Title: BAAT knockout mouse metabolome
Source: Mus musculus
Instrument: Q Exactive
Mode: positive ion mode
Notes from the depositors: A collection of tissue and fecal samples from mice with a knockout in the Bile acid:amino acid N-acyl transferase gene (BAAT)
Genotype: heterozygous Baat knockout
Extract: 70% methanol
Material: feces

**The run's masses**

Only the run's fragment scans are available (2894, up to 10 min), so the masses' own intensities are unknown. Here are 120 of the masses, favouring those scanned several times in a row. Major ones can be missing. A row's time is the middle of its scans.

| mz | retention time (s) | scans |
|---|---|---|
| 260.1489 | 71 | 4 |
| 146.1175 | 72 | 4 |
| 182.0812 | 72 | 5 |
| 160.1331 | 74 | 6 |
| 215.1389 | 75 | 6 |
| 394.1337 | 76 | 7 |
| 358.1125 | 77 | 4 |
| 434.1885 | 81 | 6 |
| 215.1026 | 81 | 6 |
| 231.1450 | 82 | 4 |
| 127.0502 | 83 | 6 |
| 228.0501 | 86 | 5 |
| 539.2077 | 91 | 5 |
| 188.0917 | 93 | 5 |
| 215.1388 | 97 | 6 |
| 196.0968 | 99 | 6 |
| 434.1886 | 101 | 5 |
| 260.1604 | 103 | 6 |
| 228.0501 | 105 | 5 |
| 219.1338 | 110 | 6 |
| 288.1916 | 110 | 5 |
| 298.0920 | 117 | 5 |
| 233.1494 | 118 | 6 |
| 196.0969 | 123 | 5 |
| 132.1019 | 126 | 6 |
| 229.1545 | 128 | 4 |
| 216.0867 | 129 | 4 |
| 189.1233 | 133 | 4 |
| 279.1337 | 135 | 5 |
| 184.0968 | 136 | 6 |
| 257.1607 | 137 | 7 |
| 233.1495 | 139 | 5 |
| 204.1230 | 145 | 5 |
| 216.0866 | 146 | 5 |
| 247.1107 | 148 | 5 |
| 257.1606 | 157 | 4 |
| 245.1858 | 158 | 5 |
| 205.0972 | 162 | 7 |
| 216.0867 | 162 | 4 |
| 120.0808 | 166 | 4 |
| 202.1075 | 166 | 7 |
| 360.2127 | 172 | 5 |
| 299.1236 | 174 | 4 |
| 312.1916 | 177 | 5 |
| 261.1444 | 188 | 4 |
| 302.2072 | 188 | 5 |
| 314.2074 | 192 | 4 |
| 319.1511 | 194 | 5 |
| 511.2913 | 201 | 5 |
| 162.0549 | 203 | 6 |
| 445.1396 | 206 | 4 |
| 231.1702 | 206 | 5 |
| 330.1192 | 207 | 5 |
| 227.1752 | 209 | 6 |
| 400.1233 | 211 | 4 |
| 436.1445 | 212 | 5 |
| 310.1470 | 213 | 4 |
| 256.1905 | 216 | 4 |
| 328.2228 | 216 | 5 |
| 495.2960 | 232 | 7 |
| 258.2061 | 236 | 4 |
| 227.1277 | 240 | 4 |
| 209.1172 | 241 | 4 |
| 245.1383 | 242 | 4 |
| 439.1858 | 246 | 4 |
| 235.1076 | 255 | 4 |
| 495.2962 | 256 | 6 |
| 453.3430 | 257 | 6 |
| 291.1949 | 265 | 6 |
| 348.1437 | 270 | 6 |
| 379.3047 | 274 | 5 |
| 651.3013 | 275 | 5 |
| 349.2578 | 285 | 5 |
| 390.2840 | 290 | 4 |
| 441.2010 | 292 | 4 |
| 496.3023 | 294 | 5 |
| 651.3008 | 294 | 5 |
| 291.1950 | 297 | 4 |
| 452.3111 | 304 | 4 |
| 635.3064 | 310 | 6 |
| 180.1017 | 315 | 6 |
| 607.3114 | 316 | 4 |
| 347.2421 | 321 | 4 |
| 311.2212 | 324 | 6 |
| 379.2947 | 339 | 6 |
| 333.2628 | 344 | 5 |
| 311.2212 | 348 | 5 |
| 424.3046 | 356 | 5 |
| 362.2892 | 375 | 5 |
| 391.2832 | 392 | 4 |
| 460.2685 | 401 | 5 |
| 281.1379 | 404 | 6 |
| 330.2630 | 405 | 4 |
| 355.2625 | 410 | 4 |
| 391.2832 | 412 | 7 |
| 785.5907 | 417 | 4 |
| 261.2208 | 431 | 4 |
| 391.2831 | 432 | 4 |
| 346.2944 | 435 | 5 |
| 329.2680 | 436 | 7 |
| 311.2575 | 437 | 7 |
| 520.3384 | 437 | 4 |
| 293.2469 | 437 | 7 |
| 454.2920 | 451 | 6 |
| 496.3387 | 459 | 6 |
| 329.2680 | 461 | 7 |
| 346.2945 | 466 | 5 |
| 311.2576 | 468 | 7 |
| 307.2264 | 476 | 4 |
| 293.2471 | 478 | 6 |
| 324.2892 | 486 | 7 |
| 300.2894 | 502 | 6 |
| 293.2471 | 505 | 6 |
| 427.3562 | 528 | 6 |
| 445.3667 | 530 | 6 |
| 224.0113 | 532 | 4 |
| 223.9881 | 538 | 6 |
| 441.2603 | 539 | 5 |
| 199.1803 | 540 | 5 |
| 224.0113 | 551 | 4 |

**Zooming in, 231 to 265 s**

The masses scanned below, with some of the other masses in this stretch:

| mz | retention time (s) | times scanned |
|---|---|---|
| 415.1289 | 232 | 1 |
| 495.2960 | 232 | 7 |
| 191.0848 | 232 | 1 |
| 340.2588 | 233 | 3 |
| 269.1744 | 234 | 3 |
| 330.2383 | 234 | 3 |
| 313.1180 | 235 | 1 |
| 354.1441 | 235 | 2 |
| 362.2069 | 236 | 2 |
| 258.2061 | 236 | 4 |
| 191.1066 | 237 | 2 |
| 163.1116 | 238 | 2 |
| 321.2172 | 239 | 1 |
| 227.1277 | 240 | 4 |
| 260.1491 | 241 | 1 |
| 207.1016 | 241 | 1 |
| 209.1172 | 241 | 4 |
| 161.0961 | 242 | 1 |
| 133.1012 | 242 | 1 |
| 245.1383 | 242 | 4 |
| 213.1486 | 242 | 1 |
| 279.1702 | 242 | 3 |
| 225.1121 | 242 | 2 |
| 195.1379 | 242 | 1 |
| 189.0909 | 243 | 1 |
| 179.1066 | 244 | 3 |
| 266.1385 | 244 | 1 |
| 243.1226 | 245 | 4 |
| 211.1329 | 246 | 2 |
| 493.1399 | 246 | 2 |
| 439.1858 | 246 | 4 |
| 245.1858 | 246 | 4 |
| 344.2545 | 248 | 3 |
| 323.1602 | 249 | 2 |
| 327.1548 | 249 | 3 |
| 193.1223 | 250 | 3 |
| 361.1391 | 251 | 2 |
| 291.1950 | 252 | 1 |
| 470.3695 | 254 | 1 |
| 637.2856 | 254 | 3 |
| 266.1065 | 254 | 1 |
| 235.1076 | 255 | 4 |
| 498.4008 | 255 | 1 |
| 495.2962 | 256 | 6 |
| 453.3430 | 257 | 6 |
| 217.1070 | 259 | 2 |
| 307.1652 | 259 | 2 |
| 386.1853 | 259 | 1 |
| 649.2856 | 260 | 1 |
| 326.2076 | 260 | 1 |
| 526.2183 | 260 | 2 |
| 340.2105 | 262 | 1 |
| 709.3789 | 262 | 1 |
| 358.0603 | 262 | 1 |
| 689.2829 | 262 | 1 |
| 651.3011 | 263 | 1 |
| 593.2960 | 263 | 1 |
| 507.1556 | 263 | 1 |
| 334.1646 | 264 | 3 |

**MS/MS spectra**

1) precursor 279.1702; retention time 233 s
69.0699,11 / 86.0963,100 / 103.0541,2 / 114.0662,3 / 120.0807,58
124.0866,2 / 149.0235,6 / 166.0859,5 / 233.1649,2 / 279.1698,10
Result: [M+H]+ of H-Leu-Phe-OH (C15H22N2O3); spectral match. CC(C)CC(N)C(=O)NC(Cc1ccccc1)C(=O)O Regioisomers cannot be ruled out by MS2. Compound class: Organic acids and derivatives / Carboxylic acids and derivatives.
Fragment ions: m/z 69.0699 C5H9+ | m/z 86.0963 C5H12N+ | m/z 120.0807 C8H10N+ | m/z 149.0235 C8H5O3+ | m/z 166.0859 C9H12NO2+ | m/z 279.1698 C15H23N2O3+ (precursor)

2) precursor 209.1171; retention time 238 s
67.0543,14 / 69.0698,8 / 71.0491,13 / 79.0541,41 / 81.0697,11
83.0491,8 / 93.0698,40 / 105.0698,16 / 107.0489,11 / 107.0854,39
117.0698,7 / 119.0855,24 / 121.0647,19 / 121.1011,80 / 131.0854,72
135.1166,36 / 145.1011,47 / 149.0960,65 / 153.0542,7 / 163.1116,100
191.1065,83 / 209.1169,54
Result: The ion is C12H17O3+.
Fragment ions: m/z 67.0543 C5H7+ | m/z 69.0698 C5H9+ | m/z 71.0491 C4H7O+ | m/z 79.0541 C6H7+ | m/z 81.0697 C6H9+ | m/z 83.0491 C5H7O+ | m/z 93.0698 C7H9+ | m/z 105.0698 C8H9+ | m/z 107.0489 C7H7O+ | m/z 107.0854 C8H11+ | m/z 117.0698 C9H9+ (C3H8O3 lost) | m/z 119.0855 C9H11+ (C3H6O3 lost) | m/z 121.0647 C8H9O+ (C4H8O2 lost) | m/z 121.1011 C9H13+ (C3H4O3 lost) | m/z 131.0854 C10H11+ (C2H6O3 lost) | m/z 135.1166 C10H15+ (C2H2O3 lost) | m/z 145.1011 C11H13+ (CH2O2 + H2O lost) | m/z 149.0960 C10H13O+ (C2H4O2 lost) | m/z 153.0542 C8H9O3+ (C4H8 lost) | m/z 163.1116 C11H15O+ (CH2O2 lost) | m/z 191.1065 C12H15O2+ (H2O lost) | m/z 209.1169 C12H17O3+ (precursor)

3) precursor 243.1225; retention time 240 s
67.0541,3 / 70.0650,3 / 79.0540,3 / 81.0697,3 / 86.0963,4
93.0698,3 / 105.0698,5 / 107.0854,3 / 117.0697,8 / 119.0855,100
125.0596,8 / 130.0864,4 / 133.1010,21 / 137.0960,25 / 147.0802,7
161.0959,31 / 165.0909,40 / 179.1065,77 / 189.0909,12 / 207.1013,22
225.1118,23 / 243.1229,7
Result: The ion is C12H19O5+.
Fragment ions: m/z 105.0698 C8H9+ | m/z 117.0697 C9H9+ | m/z 119.0855 C9H11+ | m/z 125.0596 C7H9O2+ | m/z 133.1010 C10H13+ | m/z 137.0960 C9H13O+ | m/z 147.0802 C10H11O+ | m/z 161.0959 C11H13O+ | m/z 165.0909 C10H13O2+ (C2H6O3 lost) | m/z 179.1065 C11H15O2+ (CH2O2 + H2O lost) | m/z 189.0909 C12H13O2+ (3 H2O lost) | m/z 207.1013 C12H15O3+ (2 H2O lost) | m/z 225.1118 C12H17O4+ (H2O lost) | m/z 243.1229 C12H19O5+ (precursor)

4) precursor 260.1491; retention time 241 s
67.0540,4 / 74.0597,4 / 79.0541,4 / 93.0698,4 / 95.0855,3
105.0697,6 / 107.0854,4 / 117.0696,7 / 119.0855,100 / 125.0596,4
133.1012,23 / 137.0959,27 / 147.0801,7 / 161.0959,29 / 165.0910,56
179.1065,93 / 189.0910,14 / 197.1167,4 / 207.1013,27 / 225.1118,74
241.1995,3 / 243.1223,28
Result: The ion is C12H22NO5+.
Fragment ions: m/z 105.0697 C8H9+ | m/z 107.0854 C8H11+ | m/z 117.0696 C9H9+ | m/z 119.0855 C9H11+ | m/z 125.0596 C7H9O2+ | m/z 133.1012 C10H13+ | m/z 137.0959 C9H13O+ | m/z 147.0801 C10H11O+ | m/z 161.0959 C11H13O+ | m/z 165.0910 C10H13O2+ | m/z 179.1065 C11H15O2+ | m/z 189.0910 C12H13O2+ | m/z 207.1013 C12H15O3+ (2 H2O + NH3 lost) | m/z 225.1118 C12H17O4+ (H2O + NH3 lost) | m/z 243.1223 C12H19O5+ (NH3 lost)

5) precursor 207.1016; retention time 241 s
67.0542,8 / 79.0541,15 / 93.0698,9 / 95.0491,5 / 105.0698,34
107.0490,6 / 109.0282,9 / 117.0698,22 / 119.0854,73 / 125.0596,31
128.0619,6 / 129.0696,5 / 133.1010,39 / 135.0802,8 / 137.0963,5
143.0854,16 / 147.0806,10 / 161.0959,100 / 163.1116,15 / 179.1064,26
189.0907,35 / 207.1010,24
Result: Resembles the [M+H]+ spectrum of 2-Methyl-3-methoxy-4-phenylbutyric acid (COC(Cc1ccccc1)C(C)C(=O)O, m/z 209.1172); the precursor differs by -H2. Ion C12H15O3+, neutral C12H14O3. The formula is firmer than the structure.
Fragment ions: m/z 67.0542 C5H7+ | m/z 79.0541 C6H7+ | m/z 93.0698 C7H9+ | m/z 105.0698 C8H9+ | m/z 107.0490 C7H7O+ | m/z 117.0698 C9H9+ (C3H6O3 lost) | m/z 119.0854 C9H11+ (C3H4O3 lost) | m/z 129.0696 C10H9+ (C2H6O3 lost) | m/z 133.1010 C10H13+ (C2H2O3 lost) | m/z 143.0854 C11H11+ (CH2O2 + H2O lost) | m/z 147.0806 C10H11O+ (C2H4O2 lost) | m/z 161.0959 C11H13O+ (CH2O2 lost) | m/z 163.1116 C11H15O+ (CO2 lost) | m/z 179.1064 C11H15O2+ (CO lost) | m/z 189.0907 C12H13O2+ (H2O lost) | m/z 207.1010 C12H15O3+ (precursor)

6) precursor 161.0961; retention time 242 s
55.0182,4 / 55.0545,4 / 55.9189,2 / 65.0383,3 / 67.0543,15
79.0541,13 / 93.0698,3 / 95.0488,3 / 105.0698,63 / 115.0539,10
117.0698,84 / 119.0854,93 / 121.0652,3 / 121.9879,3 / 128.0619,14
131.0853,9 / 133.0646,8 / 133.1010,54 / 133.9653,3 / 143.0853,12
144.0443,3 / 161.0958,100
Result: The ion is C11H13O+.
Fragment ions: m/z 55.0545 C4H7+ | m/z 67.0543 C5H7+ (C6H6O lost) | m/z 79.0541 C6H7+ (C5H6O lost) | m/z 105.0698 C8H9+ (C3H4O lost) | m/z 115.0539 C9H7+ (C2H6O lost) | m/z 117.0698 C9H9+ (C2H4O lost) | m/z 119.0854 C9H11+ (C2H2O lost) | m/z 128.0619 C10H8+• | m/z 131.0853 C10H11+ (CH2O lost) | m/z 133.0646 C9H9O+ (C2H4 lost) | m/z 133.1010 C10H13+ (CO lost) | m/z 143.0853 C11H11+ (H2O lost) | m/z 161.0958 C11H13O+ (precursor)

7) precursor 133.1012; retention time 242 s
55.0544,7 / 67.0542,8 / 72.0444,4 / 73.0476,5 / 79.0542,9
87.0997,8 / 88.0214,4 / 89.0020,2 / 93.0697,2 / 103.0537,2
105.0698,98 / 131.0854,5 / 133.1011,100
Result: The ion is C10H13+.
Fragment ions: m/z 55.0544 C4H7+ (C6H6 lost) | m/z 67.0542 C5H7+ (C5H6 lost) | m/z 79.0542 C6H7+ (C4H6 lost) | m/z 105.0698 C8H9+ (C2H4 lost) | m/z 133.1011 C10H13+ (precursor)

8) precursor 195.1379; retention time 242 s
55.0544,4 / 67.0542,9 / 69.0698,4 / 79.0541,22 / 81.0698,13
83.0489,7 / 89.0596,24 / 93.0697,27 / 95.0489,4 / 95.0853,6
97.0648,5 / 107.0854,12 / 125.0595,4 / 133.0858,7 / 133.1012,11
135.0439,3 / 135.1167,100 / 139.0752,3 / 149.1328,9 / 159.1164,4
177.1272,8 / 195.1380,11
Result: The ion is C12H19O2+.
Fragment ions: m/z 55.0544 C4H7+ | m/z 67.0542 C5H7+ | m/z 79.0541 C6H7+ | m/z 81.0698 C6H9+ | m/z 83.0489 C5H7O+ | m/z 93.0697 C7H9+ | m/z 95.0853 C7H11+ | m/z 97.0648 C6H9O+ (C6H10O lost) | m/z 107.0854 C8H11+ (C4H8O2 lost) | m/z 133.1012 C10H13+ (C2H6O2 lost) | m/z 135.1167 C10H15+ (C2H4O2 lost) | m/z 149.1328 C11H17+ (CH2O2 lost) | m/z 177.1272 C12H17O+ (H2O lost) | m/z 195.1380 C12H19O2+ (precursor)

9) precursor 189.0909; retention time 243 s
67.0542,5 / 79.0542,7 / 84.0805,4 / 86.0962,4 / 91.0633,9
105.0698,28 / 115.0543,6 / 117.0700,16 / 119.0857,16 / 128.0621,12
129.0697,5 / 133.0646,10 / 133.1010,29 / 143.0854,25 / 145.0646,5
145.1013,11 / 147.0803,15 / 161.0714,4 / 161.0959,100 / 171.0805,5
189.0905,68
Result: Elutes with scan 5, and the two masses fit one molecule, C12H14O3, as [M+H]+ there and [M+H-H2O]+ here. The ion is then C12H13O2+.
Fragment ions: m/z 67.0542 C5H7+ | m/z 79.0542 C6H7+ | m/z 105.0698 C8H9+ (C4H4O2 lost) | m/z 115.0543 C9H7+ (C3H6O2 lost) | m/z 117.0700 C9H9+ (C3H4O2 lost) | m/z 119.0857 C9H11+ (C3H2O2 lost) | m/z 128.0621 C10H8+• | m/z 129.0697 C10H9+ (C2H4O2 lost) | m/z 133.0646 C9H9O+ (C3H4O lost) | m/z 133.1010 C10H13+ (C2O2 lost) | m/z 143.0854 C11H11+ (CH2O2 lost) | m/z 145.0646 C10H9O+ (C2H4O lost) | m/z 145.1013 C11H13+ (CO2 lost) | m/z 147.0803 C10H11O+ (C2H2O lost) | m/z 161.0959 C11H13O+ (CO lost) | m/z 171.0805 C12H11O+ (H2O lost) | m/z 189.0905 C12H13O2+ (precursor)

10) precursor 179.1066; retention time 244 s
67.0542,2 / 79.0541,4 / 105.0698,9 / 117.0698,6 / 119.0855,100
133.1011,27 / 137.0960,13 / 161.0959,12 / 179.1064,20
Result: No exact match. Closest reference: 3-hydroxy-4,6-nonadienoic acid, CCC=CC=CC(O)CC(=O)O ([M+H-H2O]+ 153.0910), shifted by +26.0157 (+C2H2). That gives C11H15O2+. Likely change: C2H2 more (two carbons and a double bond). Treat the relationship as a lead only.
Fragment ions: m/z 67.0542 C5H7+ | m/z 79.0541 C6H7+ | m/z 105.0698 C8H9+ (C3H6O2 lost) | m/z 117.0698 C9H9+ (C2H6O2 lost) | m/z 119.0855 C9H11+ (C2H4O2 lost) | m/z 133.1011 C10H13+ (CH2O2 lost) | m/z 137.0960 C9H13O+ (C2H2O lost) | m/z 161.0959 C11H13O+ (H2O lost) | m/z 179.1064 C11H15O2+ (precursor)

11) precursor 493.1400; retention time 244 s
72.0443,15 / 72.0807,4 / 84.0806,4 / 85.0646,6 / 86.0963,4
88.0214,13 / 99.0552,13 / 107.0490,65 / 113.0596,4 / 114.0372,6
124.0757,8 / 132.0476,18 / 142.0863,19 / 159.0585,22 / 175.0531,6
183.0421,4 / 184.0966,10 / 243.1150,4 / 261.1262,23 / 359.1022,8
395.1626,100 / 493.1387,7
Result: Ion C19H30N2O9PS+, likely [M+H]+ of C19H29N2O9PS; structure open.
Possible structures for C19H29N2O9PS [M+H]+ (probability): CC(C)(COP(=O)(O)O)C(O)C(=O)NCCC(=O)NCCSC(=O)Cc1ccc(O)cc1 (in silico), p=19% | other, p=81%
Fragment ions: m/z 72.0443 C3H6NO+ | m/z 72.0807 C4H10N+ | m/z 84.0806 C5H10N+ | m/z 85.0646 C5H9O+ | m/z 88.0214 C3H6NS+ | m/z 99.0552 C4H7N2O+ | m/z 107.0490 C7H7O+ | m/z 113.0596 C6H9O2+ | m/z 114.0372 C5H8NS+ | m/z 124.0757 C7H10NO+ | m/z 132.0476 C5H10NOS+ | m/z 142.0863 C7H12NO2+ | m/z 159.0585 C6H11N2OS+ | m/z 183.0421 C5H12O5P+ | m/z 184.0966 C9H14NO3+ | m/z 359.1022 C11H24N2O7PS+ | m/z 395.1626 C19H27N2O5S+ (H3PO4 lost) | m/z 493.1387 C19H30N2O9PS+ (precursor)

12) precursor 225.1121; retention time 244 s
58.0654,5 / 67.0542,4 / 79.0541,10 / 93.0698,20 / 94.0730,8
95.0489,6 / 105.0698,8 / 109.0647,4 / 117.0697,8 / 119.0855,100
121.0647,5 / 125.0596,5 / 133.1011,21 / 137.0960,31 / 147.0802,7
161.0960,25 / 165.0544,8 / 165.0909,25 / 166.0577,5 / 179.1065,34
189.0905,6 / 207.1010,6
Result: The ion is C12H17O4+.
Fragment ions: m/z 79.0541 C6H7+ | m/z 93.0698 C7H9+ | m/z 95.0489 C6H7O+ | m/z 105.0698 C8H9+ | m/z 117.0697 C9H9+ | m/z 119.0855 C9H11+ | m/z 121.0647 C8H9O+ | m/z 125.0596 C7H9O2+ | m/z 133.1011 C10H13+ (C2H4O4 lost) | m/z 137.0960 C9H13O+ (C3H4O3 lost) | m/z 147.0802 C10H11O+ (C2H6O3 lost) | m/z 161.0960 C11H13O+ (CH2O2 + H2O lost) | m/z 165.0544 C9H9O3+ (C3H8O lost) | m/z 165.0909 C10H13O2+ (C2H4O2 lost) | m/z 179.1065 C11H15O2+ (CH2O2 lost) | m/z 189.0905 C12H13O2+ (2 H2O lost) | m/z 207.1010 C12H15O3+ (H2O lost)

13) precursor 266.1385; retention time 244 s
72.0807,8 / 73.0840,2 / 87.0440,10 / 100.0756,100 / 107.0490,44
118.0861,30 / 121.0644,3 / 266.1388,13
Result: The ion is C14H20NO4+.
Fragment ions: m/z 72.0807 C4H10N+ | m/z 87.0440 C4H7O2+ | m/z 100.0756 C5H10NO+ | m/z 107.0490 C7H7O+ | m/z 118.0861 C5H12NO2+ | m/z 266.1388 C14H20NO4+ (precursor)

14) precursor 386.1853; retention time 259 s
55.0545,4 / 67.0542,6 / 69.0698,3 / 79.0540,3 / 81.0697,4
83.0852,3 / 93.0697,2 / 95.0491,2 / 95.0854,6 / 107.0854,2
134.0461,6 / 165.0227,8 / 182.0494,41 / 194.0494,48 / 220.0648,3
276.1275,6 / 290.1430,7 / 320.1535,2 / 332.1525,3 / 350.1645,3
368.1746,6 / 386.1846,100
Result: Precursor loses H2O to 368.1746. Formula candidates: C16H28N5O4S+ 0.60. If right, neutral C16H27N5O4S, [M+H]+. If C16H28N5O4S+: fragment formulas: 368.1746 C16H26N5O3S+, 350.1645 C16H24N5O2S+, 332.1525 C16H22N5OS+, 320.1535 C15H22N5OS+, 290.1430 C14H20N5S+, 276.1275 C13H18N5S+, 194.0494 C7H8N5S+, 182.0494 C6H8N5S+, 165.0227 C6H5N4S+, 134.0461 C5H4N5+, 107.0854 C8H11+, 95.0854 C7H11+, 95.0491 C6H7O+, 93.0697 C7H9+, 83.0852 C6H11+, 81.0697 C6H9+, 79.0540 C6H7+, 69.0698 C5H9+, 67.0542 C5H7+, 55.0545 C4H7+. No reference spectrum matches.

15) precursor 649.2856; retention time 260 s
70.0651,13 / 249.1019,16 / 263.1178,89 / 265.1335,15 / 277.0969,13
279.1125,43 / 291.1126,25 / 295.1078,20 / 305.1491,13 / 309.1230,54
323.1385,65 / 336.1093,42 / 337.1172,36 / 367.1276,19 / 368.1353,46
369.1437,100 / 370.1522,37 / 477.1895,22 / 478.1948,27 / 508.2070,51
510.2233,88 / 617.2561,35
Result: Small ions: 70.0651 C4H8N+. Formula candidates: C34H41N4O9+ 0.10. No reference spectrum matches.

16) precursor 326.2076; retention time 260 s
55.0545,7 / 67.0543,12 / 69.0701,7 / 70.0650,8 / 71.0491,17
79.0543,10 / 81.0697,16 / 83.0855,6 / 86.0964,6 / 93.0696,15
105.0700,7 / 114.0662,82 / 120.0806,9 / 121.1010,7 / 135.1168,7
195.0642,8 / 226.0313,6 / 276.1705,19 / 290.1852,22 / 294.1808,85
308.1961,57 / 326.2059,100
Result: Ion formula probably C16H28N3O4+. This scan alone may not settle the call.
Fragment ions: m/z 55.0545 C4H7+ | m/z 67.0543 C5H7+ | m/z 69.0701 C5H9+ | m/z 70.0650 C4H8N+ | m/z 71.0491 C4H7O+ | m/z 79.0543 C6H7+ | m/z 81.0697 C6H9+ | m/z 83.0855 C6H11+ | m/z 86.0964 C5H12N+ | m/z 93.0696 C7H9+ | m/z 105.0700 C8H9+ | m/z 114.0662 C4H8N3O+ | m/z 120.0806 C8H10N+ | m/z 121.1010 C9H13+ | m/z 135.1168 C10H15+ | m/z 195.0642 C10H11O4+ | m/z 276.1705 C15H22N3O2+ | m/z 290.1852 C16H24N3O2+ (2 H2O lost) | m/z 294.1808 C15H24N3O3+ (CH4O lost) | m/z 308.1961 C16H26N3O3+ (H2O lost) | m/z 326.2059 C16H28N3O4+ (precursor)

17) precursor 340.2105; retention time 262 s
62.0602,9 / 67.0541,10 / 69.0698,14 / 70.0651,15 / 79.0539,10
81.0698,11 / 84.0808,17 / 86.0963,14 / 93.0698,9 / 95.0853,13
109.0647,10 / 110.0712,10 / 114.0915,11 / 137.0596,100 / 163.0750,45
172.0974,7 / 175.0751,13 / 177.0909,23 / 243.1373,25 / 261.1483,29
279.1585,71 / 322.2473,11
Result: Formula candidates: C18H30NO5+ 0.62. If C18H30NO5+: fragment formulas: 279.1585 C16H23O4+, 261.1483 C16H21O3+, 243.1373 C16H19O2+, 177.0909 C11H13O2+, 175.0751 C11H11O2+, 172.0974 C8H14NO3+, 163.0750 C10H11O2+, 137.0596 C8H9O2+, 109.0647 C7H9O+, 95.0853 C7H11+, 93.0698 C7H9+, 81.0698 C6H9+, 79.0539 C6H7+, 69.0698 C5H9+, 67.0541 C5H7+. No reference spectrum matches.

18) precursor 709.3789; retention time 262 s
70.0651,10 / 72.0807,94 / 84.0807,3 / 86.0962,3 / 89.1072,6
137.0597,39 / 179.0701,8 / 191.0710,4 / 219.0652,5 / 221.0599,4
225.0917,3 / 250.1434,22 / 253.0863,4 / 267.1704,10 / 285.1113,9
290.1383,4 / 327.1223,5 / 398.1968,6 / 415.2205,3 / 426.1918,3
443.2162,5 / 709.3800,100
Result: Small ions: 137.0597 C8H9O2+, 89.1072 C4H13N2+, 72.0807 C4H10N+, 70.0651 C4H8N+. Formula candidates: C38H53N4O9+ 0.27. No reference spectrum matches.

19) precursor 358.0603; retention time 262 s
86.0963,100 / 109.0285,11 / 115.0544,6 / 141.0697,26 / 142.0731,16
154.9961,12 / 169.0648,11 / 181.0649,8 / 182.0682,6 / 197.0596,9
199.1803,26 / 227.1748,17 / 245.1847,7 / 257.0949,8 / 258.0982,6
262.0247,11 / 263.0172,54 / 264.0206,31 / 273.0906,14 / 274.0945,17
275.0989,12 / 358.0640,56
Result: Reads as metal adduct ion.

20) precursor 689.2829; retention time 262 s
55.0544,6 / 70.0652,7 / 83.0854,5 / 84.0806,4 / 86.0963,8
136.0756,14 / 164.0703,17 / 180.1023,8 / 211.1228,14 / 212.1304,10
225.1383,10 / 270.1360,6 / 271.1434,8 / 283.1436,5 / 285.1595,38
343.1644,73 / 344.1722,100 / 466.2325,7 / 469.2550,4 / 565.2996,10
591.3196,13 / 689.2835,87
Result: Small ions: 136.0756 C8H10NO+, 86.0963 C5H12N+, 70.0652 C4H8N+, 55.0544 C4H7+. No formula scored well. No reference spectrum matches.

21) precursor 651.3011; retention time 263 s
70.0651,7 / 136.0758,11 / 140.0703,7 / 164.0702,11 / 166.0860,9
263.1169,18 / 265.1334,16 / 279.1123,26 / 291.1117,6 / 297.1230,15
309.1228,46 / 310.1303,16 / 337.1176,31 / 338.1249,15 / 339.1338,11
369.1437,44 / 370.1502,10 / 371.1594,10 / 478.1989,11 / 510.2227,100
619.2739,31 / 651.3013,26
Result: Ion formula probably C34H43N4O9+.
Fragment ions: m/z 70.0651 C4H8N+ | m/z 136.0758 C8H10NO+ | m/z 140.0703 C7H10NO2+ | m/z 164.0702 C9H10NO2+ | m/z 166.0860 C9H12NO2+ | m/z 263.1169 C17H15N2O+ | m/z 265.1334 C17H17N2O+ | m/z 279.1123 C17H15N2O2+ | m/z 291.1117 C18H15N2O2+ | m/z 297.1230 C17H17N2O3+ | m/z 309.1228 C18H17N2O3+ | m/z 310.1303 C18H18N2O3+• | m/z 337.1176 C19H17N2O4+ | m/z 338.1249 C19H18N2O4+• | m/z 339.1338 C19H19N2O4+ | m/z 369.1437 C20H21N2O5+ | m/z 370.1502 C17H24NO8+ | m/z 371.1594 C20H23N2O5+ | m/z 478.1989 C31H28NO4+ | m/z 510.2227 C27H32N3O7+ | m/z 619.2739 C33H39N4O8+ (CH4O lost) | m/z 651.3013 C34H43N4O9+ (precursor)

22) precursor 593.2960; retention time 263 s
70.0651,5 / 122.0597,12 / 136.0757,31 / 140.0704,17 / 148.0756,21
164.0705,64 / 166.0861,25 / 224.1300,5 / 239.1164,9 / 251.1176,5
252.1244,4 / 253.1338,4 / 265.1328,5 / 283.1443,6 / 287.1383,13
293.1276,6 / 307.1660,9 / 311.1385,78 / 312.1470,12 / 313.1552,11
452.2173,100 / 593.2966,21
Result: Ion C32H41N4O7+, likely [M+H]+ of C32H40N4O7; structure open.
Fragment ions: m/z 70.0651 C4H8N+ | m/z 122.0597 C7H8NO+ | m/z 136.0757 C8H10NO+ | m/z 140.0704 C7H10NO2+ | m/z 148.0756 C9H10NO+ | m/z 164.0705 C9H10NO2+ | m/z 166.0861 C9H12NO2+ | m/z 251.1176 C16H15N2O+ | m/z 253.1338 C16H17N2O+ | m/z 265.1328 C17H17N2O+ | m/z 283.1443 C17H19N2O2+ | m/z 287.1383 C16H19N2O3+ | m/z 293.1276 C18H17N2O2+ | m/z 311.1385 C18H19N2O3+ | m/z 312.1470 C18H20N2O3+• | m/z 313.1552 C18H21N2O3+ | m/z 452.2173 C25H30N3O5+ | m/z 593.2966 C32H41N4O7+ (precursor)

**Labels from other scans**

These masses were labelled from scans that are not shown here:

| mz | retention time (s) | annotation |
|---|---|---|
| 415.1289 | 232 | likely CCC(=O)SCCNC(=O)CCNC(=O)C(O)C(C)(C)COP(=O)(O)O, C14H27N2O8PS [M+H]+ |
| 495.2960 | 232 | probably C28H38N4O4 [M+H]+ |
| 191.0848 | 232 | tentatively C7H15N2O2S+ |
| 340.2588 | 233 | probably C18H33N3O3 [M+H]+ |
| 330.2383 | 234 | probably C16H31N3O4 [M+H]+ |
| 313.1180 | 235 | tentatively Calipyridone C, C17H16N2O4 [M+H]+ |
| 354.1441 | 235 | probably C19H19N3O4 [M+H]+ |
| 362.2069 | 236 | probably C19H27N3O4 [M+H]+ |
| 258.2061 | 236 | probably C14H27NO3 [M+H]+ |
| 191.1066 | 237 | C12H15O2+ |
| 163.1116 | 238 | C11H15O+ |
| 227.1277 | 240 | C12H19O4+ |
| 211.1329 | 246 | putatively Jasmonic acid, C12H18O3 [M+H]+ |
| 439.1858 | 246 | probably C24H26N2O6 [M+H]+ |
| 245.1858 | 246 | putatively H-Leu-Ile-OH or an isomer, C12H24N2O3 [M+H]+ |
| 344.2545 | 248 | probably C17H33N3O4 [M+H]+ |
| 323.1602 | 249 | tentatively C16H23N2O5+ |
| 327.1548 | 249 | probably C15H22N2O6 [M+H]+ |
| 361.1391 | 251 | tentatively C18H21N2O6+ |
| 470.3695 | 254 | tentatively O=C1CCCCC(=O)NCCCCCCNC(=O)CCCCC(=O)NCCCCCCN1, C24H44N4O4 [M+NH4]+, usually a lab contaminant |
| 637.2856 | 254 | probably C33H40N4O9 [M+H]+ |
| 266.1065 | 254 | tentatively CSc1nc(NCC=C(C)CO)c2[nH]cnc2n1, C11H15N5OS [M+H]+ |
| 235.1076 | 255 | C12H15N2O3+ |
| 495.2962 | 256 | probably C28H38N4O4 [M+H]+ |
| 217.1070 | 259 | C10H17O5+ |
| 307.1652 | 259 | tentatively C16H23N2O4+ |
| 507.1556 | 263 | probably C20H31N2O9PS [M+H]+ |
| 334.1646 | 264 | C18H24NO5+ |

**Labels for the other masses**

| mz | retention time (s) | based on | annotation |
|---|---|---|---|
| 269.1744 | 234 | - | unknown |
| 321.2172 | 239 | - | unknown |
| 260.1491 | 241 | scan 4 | C12H22NO5+ |
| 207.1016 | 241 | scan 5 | probably C12H14O3 [M+H]+ |
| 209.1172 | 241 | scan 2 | C12H17O3+ |
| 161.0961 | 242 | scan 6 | C11H13O+ |
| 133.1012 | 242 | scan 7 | C10H13+ |
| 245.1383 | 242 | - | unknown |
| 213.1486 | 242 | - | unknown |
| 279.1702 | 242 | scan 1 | putatively H-Leu-Phe-OH or an isomer, C15H22N2O3 [M+H]+ |
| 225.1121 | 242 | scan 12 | C12H17O4+ |
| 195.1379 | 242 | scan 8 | C12H19O2+ |
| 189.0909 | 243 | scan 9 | C12H13O2+ |
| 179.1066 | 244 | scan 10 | C11H15O2+ |
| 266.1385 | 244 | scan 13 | C14H20NO4+ |
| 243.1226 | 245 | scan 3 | C12H19O5+ |
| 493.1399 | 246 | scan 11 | probably C19H29N2O9PS [M+H]+ |
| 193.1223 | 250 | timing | probably [M+H-H2O]+ of the molecule that gives 211.1329 (putatively Jasmonic acid) |
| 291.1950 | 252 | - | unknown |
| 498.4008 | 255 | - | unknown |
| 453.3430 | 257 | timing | probably [M+H]+ of the molecule that gives 470.3695 (tentatively O=C1CCCCC(=O)NCCCCCCNC(=O)CCCCC(=O)NCCCCCCN1), usually a lab contaminant |
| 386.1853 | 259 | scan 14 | unknown |
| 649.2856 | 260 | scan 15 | unknown |
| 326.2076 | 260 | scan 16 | tentatively C16H28N3O4+ |
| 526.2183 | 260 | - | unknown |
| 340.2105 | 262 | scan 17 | unknown |
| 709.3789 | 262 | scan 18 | unknown |
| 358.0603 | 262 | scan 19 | probably a metal adduct ion |
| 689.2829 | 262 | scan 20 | unknown |
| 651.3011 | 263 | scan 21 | tentatively C34H43N4O9+ |
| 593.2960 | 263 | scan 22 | probably C32H40N4O7 [M+H]+ |

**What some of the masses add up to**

- At 246 s, 2 masses probably come from one molecule, putatively Jasmonic acid (C12H18O3): 211.1329 [M+H]+ and 193.1223 [M+H-H2O]+.
- At 254 s, 2 masses probably come from one molecule, tentatively O=C1CCCCC(=O)NCCCCCCNC(=O)CCCCC(=O)NCCCCCCN1 (C24H44N4O4), usually a lab contaminant: 470.3695 [M+NH4]+ and 453.3430 [M+H]+.